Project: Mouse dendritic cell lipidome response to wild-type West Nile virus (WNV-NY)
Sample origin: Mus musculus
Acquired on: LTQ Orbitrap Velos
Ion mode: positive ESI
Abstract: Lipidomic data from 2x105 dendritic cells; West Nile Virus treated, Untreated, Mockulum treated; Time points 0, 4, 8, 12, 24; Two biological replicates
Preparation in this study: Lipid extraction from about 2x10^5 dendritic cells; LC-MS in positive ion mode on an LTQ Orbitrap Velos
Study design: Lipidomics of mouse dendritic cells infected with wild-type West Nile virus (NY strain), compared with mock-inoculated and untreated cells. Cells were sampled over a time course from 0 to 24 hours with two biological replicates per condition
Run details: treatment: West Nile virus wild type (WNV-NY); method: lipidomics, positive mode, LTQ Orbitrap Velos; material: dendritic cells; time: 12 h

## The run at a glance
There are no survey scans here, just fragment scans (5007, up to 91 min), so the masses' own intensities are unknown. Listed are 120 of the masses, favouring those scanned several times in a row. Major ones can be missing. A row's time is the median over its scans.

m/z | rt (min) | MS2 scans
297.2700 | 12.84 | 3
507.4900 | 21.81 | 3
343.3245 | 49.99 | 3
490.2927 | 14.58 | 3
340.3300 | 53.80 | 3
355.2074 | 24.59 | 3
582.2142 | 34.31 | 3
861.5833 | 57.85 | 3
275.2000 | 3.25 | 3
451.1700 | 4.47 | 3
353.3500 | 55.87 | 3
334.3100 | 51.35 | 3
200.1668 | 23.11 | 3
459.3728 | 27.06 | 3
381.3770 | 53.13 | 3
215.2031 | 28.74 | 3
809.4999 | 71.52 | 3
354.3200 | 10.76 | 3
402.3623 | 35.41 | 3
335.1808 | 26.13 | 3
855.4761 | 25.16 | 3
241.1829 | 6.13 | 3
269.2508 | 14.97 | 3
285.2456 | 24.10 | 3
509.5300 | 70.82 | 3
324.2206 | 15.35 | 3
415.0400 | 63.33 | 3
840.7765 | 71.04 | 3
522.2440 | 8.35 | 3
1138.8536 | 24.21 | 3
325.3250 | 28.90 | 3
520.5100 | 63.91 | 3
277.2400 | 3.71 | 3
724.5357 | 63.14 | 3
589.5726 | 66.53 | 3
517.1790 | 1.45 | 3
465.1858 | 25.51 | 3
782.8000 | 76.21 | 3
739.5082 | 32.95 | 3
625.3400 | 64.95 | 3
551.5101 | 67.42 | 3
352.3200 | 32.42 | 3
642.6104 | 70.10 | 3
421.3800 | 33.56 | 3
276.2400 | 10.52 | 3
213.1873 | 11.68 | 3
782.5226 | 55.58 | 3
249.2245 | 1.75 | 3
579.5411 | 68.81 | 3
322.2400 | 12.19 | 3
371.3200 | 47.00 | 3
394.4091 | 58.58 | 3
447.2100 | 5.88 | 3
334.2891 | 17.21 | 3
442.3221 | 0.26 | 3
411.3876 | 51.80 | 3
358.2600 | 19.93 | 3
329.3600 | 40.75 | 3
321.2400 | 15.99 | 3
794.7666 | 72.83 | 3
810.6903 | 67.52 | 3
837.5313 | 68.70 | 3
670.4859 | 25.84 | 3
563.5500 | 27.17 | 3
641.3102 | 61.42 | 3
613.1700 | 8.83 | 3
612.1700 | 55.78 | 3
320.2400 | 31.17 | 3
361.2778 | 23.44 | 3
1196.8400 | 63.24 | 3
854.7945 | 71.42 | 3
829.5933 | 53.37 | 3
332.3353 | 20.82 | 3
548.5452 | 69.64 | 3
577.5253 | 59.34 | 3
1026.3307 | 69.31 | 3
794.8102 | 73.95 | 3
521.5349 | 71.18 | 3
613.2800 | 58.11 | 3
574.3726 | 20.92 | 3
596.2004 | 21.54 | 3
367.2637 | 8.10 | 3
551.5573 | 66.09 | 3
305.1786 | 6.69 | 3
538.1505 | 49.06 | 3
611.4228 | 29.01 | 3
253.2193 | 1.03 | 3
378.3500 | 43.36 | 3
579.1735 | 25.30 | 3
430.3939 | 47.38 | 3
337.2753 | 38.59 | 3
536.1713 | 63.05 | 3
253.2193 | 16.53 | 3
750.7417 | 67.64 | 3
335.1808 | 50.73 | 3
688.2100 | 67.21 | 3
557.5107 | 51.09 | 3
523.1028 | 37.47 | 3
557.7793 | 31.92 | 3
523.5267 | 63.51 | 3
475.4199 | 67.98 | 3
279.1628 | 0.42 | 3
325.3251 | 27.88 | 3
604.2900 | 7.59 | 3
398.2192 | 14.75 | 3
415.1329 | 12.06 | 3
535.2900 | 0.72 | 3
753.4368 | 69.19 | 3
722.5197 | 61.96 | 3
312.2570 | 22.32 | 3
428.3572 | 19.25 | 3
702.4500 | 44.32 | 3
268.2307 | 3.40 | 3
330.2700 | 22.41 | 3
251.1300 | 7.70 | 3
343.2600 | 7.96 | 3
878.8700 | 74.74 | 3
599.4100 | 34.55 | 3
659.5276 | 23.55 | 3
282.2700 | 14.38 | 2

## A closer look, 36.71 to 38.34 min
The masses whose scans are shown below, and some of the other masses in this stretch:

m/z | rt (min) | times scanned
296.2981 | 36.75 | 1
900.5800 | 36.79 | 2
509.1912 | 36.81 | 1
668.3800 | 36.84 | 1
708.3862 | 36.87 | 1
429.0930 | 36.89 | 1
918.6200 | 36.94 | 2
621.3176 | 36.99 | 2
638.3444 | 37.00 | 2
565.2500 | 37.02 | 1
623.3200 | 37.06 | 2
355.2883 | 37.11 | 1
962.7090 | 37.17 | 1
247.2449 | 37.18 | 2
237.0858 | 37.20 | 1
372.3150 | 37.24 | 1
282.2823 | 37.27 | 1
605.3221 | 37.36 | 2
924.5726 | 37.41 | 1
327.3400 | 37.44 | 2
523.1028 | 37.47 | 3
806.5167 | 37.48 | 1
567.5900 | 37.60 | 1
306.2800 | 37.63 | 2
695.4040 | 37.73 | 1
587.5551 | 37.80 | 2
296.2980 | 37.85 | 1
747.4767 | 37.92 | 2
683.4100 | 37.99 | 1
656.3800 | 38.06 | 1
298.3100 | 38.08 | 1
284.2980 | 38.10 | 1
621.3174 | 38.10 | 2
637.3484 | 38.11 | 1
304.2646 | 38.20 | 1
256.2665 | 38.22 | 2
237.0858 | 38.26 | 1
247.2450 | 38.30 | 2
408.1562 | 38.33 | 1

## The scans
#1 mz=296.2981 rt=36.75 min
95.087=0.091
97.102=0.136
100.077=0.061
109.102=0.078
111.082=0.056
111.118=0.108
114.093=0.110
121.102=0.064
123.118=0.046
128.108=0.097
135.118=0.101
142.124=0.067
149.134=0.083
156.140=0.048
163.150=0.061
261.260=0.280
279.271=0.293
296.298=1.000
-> A weak lead: FA 19:1 amide, C19H37NO, [M+H]+. (p = 0.69).
Peak assignments:
  95.087: C7H11+
  97.102: C7H13+ (loss of C12H25NO)
  100.077: C5H10NO+ (loss of C14H28)
  109.102: C8H13+ (loss of C11H25NO)
  111.082: C7H11O+ (loss of C12H27N)
  111.118: C8H15+ (loss of C11H23NO)
  114.093: C6H12NO+ (loss of C13H26)
  121.102: C9H13+
  123.118: C9H15+ (loss of C10H23NO)
  128.108: C7H14NO+ (loss of C12H24)
  135.118: C10H15+
  142.124: C8H16NO+ (loss of C11H22)
  149.134: C11H17+
  156.140: C9H18NO+ (loss of C10H20)
  261.260: C19H33+ (loss of H2O + NH3)
  279.271: C19H35O+ (loss of NH3)
  296.298: C19H38NO+ (precursor)

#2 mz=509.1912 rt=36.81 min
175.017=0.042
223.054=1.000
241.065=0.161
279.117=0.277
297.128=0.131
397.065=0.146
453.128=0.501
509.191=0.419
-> Likely metal adduct ion. (p = 0.66)

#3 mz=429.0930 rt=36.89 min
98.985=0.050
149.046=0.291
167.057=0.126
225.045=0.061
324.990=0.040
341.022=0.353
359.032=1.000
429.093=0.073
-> Likely siloxane background ion. (p = 0.95)

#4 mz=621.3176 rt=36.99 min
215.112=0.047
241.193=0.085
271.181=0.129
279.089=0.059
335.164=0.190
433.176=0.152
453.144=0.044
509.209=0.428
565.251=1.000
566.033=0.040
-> C33H51O7P2+; most likely C33H50O7P2 as [M+H]+. No structure assigned. (p = 0.89). Class: Benzene and substituted derivatives. A better scan would help confirm this.
Structure candidates for C33H50O7P2 [M+H]+, most likely first:
  CC(C)(C)c1ccc(OP2OCC3(CO2)COP(=O)(Oc2ccc(C(C)(C)C)cc2C(C)(C)C)OC3)c(C(C)(C)C)c1 (29%)
  CC(C)(C)c1ccc(OP2(=O)OCC3(CO2)COP(=O)(c2ccc(C(C)(C)C)cc2C(C)(C)C)OC3)c(C(C)(C)C)c1 (in silico) (3%)
  not listed (68%)
Peak assignments:
  433.176: C23H31O4P2+ (loss of C10H20O3)
  565.251: C29H43O7P2+ (loss of C4H8)

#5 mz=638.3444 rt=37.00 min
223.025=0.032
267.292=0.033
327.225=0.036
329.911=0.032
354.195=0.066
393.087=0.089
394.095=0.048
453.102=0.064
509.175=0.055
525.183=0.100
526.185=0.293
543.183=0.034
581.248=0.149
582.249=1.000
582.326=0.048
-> Tentative composition C33H54NO7P2+. This ion alone may not settle the call. Some main peaks are unassigned, so the spectrum may be mixed.

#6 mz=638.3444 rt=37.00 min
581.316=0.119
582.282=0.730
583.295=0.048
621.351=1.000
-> Tentative composition C33H54NO7P2+. This ion alone may not settle the call. Some main peaks are unassigned, so the spectrum may be mixed.

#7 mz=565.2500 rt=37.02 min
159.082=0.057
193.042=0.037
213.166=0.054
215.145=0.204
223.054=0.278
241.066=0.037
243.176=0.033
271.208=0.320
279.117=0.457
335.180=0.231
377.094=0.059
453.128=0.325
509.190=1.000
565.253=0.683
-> Tentative composition C29H43O7P2+. (p = 0.58).
Peak assignments:
  159.082: C11H11O+
  213.166: C16H21+
  215.145: C15H19O+
  271.208: C19H27O+
  377.094: C15H23O7P2+ (loss of C14H20)
  453.128: C21H27O7P2+ (loss of C8H16)
  509.190: C25H35O7P2+ (loss of C4H8)
  565.253: C29H43O7P2+ (precursor)

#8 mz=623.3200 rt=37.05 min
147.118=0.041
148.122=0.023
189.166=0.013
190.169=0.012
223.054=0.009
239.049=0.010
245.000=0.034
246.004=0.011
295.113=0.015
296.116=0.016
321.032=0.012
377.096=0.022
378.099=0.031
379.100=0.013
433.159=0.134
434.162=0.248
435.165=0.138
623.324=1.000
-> C33H51O7P2+; most likely C33H50O7P2 as [M+H]+. No structure assigned. The selected precursor is its M+2 isotope peak. (p = 0.75)

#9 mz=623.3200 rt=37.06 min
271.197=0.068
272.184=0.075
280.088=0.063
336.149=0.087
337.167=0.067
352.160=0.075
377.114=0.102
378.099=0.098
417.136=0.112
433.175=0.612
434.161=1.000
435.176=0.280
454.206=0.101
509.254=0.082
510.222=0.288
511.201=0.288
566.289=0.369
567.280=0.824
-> C33H51O7P2+; most likely C33H50O7P2 as [M+H]+. No structure assigned. The selected precursor is its M+2 isotope peak. (p = 0.74)

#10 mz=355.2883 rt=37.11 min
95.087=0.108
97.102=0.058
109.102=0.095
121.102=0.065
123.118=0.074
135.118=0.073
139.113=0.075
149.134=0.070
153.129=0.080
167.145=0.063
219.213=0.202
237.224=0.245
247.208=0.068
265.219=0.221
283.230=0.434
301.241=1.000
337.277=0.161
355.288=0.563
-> Ion formula C21H39O4+; adduct and structure open. (p = 0.96).
Structure candidates for C21H38O4 [M+H]+, most likely first:
  1,6-dioxacyclotricosane-7,23-dione, O=C1CCCCCCCCCCCCCCCC(=O)OCCCCO1 (13%)
  not listed (87%)
Peak assignments:
  95.087: C7H11+
  97.102: C7H13+
  109.102: C8H13+
  121.102: C9H13+
  123.118: C9H15+
  135.118: C10H15+
  139.113: C9H15O+
  149.134: C11H17+
  153.129: C10H17O+
  167.145: C11H19O+ (loss of C10H20O3)
  219.213: C16H27+ (loss of C5H12O4)
  237.224: C16H29O+ (loss of C5H10O3)
  265.219: C17H29O2+ (loss of C4H10O2)
  283.230: C17H31O3+ (loss of C4H8O)
  301.241: C17H33O4+ (loss of C4H6)
  337.277: C21H37O3+ (loss of H2O)
  355.288: C21H39O4+ (precursor)

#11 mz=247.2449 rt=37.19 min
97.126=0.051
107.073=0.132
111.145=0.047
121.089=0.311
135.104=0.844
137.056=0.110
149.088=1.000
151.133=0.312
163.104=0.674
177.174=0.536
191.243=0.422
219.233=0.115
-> Ion formula C18H31+; adduct and structure open. A better scan would help confirm this. Some main peaks are unassigned, so the spectrum may be mixed.

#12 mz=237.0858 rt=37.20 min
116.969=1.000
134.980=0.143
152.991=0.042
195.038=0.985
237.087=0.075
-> Reads as calcium adduct ion (CaC8H21O3S+). (p = 0.93)

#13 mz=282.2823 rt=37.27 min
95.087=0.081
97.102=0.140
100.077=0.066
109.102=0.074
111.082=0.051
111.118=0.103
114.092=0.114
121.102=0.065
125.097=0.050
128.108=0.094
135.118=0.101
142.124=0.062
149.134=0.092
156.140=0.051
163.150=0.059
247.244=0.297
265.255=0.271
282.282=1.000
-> A weak lead: FA 18:1 amide, C18H35NO, [M+H]+. (p = 0.53).
Peak assignments:
  95.087: C7H11+ (loss of C11H25NO)
  97.102: C7H13+ (loss of C11H23NO)
  100.077: C5H10NO+ (loss of C13H26)
  109.102: C8H13+ (loss of C10H23NO)
  111.082: C7H11O+ (loss of C11H25N)
  111.118: C8H15+ (loss of C10H21NO)
  114.092: C6H12NO+ (loss of C12H24)
  121.102: C9H13+
  125.097: C8H13O+ (loss of C10H23N)
  128.108: C7H14NO+ (loss of C11H22)
  135.118: C10H15+
  142.124: C8H16NO+ (loss of C10H20)
  149.134: C11H17+
  156.140: C9H18NO+ (loss of C9H18)
  247.244: C18H31+ (loss of H2O + NH3)
  265.255: C18H33O+ (loss of NH3)
  282.282: C18H36NO+ (precursor)

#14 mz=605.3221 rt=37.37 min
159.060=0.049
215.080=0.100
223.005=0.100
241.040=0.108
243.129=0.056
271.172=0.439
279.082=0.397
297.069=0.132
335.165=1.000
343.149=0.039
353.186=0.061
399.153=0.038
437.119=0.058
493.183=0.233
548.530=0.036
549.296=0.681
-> Ion formula C33H51O6P2+; adduct and structure open. A better scan would help confirm this.

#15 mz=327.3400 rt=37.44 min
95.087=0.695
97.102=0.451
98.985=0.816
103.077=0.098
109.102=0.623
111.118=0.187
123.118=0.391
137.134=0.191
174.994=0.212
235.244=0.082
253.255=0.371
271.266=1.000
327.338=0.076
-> Fragments with one fitting formula: 111.118 C8H15+, 97.102 C7H13+. No formula scored well. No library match.

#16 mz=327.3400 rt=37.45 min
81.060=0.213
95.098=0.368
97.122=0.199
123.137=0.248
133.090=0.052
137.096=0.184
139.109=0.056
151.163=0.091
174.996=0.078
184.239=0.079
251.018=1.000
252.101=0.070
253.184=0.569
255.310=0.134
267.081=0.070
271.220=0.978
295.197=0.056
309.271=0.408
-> Tentative composition C20H43N2O+. A better scan would help confirm this. Some main peaks are unassigned, so the spectrum may be mixed.

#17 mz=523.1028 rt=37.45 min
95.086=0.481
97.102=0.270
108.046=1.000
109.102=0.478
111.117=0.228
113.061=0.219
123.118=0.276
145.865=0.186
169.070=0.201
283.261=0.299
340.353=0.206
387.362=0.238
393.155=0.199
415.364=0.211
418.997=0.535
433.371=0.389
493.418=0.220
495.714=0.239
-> Fragments with one fitting formula: 111.117 C8H15+, 97.102 C7H13+. No formula scored well. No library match.

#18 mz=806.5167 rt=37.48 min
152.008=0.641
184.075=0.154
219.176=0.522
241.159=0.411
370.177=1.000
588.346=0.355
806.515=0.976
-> [M+Na]+ of C48H69N3O6; a weak lead is CC(C)Cc1cc(Cn2c(=O)n(Cc3cc(CC(C)C)c(O)c(C(C)(C)C)c3)c(=O)n(Cc3cc(CC(C)C)c(O)c(C(C)(C)C)c3)c2=O)cc(C(C)(C)C)c1O or something close to it. (p = 0.51).
Peak assignments:
  152.008: C3H3N3NaO3+
  806.515: C48H69N3NaO6+ (precursor)

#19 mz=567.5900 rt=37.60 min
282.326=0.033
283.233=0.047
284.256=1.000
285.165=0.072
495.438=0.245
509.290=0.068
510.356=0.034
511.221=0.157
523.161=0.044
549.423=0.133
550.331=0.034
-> Candidate ion formulas, none certain: C36H75N2O2+, score 0.13. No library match.

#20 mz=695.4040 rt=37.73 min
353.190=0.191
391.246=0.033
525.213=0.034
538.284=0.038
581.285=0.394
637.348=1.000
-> No formula scored well. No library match.

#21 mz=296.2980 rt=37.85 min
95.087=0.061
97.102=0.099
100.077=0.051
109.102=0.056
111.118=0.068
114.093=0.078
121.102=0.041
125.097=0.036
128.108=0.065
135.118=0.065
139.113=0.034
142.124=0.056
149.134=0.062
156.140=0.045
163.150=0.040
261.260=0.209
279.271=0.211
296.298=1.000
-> A weak lead: FA 19:1 amide, C19H37NO, [M+H]+. (p = 0.69).
Peak assignments:
  95.087: C7H11+
  97.102: C7H13+ (loss of C12H25NO)
  100.077: C5H10NO+ (loss of C14H28)
  109.102: C8H13+ (loss of C11H25NO)
  111.118: C8H15+ (loss of C11H23NO)
  114.093: C6H12NO+ (loss of C13H26)
  121.102: C9H13+
  125.097: C8H13O+ (loss of C11H25N)
  128.108: C7H14NO+ (loss of C12H24)
  135.118: C10H15+
  139.113: C9H15O+ (loss of C10H23N)
  142.124: C8H16NO+ (loss of C11H22)
  149.134: C11H17+
  156.140: C9H18NO+ (loss of C10H20)
  261.260: C19H33+ (loss of H2O + NH3)
  279.271: C19H35O+ (loss of NH3)
  296.298: C19H38NO+ (precursor)

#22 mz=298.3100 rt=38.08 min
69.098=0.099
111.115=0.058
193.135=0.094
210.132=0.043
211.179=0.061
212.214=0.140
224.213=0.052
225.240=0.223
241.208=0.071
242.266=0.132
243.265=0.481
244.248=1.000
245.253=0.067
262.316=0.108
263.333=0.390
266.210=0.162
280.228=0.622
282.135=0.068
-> Tentative composition C19H40NO+. A better scan would help confirm this.

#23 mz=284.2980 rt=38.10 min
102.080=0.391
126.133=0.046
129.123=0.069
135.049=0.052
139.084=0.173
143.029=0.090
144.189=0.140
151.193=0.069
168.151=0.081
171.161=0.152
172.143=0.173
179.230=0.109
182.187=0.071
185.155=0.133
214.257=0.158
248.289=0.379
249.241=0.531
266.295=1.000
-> Tentative composition C18H38NO+. A better scan would help confirm this.

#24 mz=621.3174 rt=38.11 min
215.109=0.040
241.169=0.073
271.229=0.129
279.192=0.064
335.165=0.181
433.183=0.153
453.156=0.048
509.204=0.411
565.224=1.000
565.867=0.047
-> Ion formula C33H51O7P2+; adduct and structure open. A better scan would help confirm this. Some main peaks are unassigned, so the spectrum may be mixed.

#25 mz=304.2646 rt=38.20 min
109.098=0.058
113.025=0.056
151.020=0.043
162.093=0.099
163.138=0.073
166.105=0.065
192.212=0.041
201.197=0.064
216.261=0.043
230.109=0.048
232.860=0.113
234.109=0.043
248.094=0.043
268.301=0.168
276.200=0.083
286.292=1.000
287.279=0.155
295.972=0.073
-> Ion formula C18H35NNaO+; adduct and structure open. This ion alone may not settle the call.

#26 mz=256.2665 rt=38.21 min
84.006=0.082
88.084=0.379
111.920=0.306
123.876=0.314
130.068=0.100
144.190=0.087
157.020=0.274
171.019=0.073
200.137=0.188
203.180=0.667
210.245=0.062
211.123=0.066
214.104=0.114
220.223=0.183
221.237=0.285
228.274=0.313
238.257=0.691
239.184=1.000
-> Precursor loses H2O to 238.257, CO to 228.274. No formula scored well. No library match.

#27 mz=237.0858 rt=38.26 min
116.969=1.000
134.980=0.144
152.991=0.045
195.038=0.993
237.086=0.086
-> Reads as calcium adduct ion (CaC8H21O3S+). (p = 0.93)

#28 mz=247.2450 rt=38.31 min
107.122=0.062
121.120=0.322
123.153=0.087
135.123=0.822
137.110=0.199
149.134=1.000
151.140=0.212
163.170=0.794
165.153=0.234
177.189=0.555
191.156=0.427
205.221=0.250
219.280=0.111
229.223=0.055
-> Tentative composition C18H31+. A better scan would help confirm this. Some main peaks are unassigned, so the spectrum may be mixed.

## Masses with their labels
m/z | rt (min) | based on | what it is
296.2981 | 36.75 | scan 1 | tentatively FA 19:1 amide, C19H37NO [M+H]+, usually a lab contaminant
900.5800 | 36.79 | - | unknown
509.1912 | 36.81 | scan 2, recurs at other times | probably a metal adduct ion (perhaps background, or a peak's tail)
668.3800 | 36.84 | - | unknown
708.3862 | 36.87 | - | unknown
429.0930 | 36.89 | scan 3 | probably a siloxane background ion
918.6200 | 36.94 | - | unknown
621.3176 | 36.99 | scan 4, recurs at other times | probably C33H50O7P2 [M+H]+ (perhaps background, or a peak's tail)
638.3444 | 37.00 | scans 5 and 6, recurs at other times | tentatively C33H54NO7P2+ (the spectrum may be mixed) (perhaps background, or a peak's tail)
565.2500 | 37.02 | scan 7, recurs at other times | tentatively C29H43O7P2+ (perhaps background, or a peak's tail)
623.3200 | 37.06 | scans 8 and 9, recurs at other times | perhaps an isotope peak of C33H51O7P2+ (perhaps background, or a peak's tail)
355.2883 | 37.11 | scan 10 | C21H39O4+
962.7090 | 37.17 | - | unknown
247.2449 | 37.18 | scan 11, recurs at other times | probably C18H31+ (the spectrum may be mixed) (perhaps background, or a peak's tail)
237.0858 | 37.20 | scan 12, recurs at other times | probably a calcium adduct ion (perhaps background, or a peak's tail)
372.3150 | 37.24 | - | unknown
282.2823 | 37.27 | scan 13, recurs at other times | tentatively FA 18:1 amide, C18H35NO [M+H]+, usually a lab contaminant (perhaps background, or a peak's tail)
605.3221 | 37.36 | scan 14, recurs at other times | probably C33H51O6P2+ (perhaps background, or a peak's tail)
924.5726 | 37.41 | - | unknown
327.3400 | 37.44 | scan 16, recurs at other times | tentatively C20H43N2O+ (the spectrum may be mixed) (perhaps background, or a peak's tail)
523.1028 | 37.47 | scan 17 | unknown
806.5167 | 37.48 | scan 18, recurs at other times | tentatively CC(C)Cc1cc(Cn2c(=O)n(Cc3cc(CC(C)C)c(O)c(C(C)(C)C)c3)c(=O)n(Cc3cc(CC(C)C)c(O)c(C(C)(C)C)c3)c2=O)cc(C(C)(C)C)c1O or an isomer, C48H69N3O6 [M+Na]+, usually a lab contaminant (perhaps background, or a peak's tail)
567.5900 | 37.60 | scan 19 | unknown
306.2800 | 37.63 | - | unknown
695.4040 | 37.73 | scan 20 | unknown
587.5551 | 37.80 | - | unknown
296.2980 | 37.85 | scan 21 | tentatively FA 19:1 amide, C19H37NO [M+H]+, usually a lab contaminant
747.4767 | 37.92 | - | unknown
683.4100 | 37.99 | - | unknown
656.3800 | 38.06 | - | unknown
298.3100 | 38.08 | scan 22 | tentatively C19H40NO+
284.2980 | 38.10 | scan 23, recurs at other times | tentatively C18H38NO+ (perhaps background, or a peak's tail)
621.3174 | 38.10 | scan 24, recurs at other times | probably C33H51O7P2+ (the spectrum may be mixed) (perhaps background, or a peak's tail)
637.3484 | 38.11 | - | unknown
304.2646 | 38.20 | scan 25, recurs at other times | probably C18H35NNaO+ (perhaps background, or a peak's tail)
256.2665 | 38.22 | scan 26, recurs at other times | unknown (perhaps background, or a peak's tail)
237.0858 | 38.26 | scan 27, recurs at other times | probably a calcium adduct ion (perhaps background, or a peak's tail)
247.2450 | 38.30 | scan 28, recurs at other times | tentatively C18H31+ (the spectrum may be mixed) (perhaps background, or a peak's tail)
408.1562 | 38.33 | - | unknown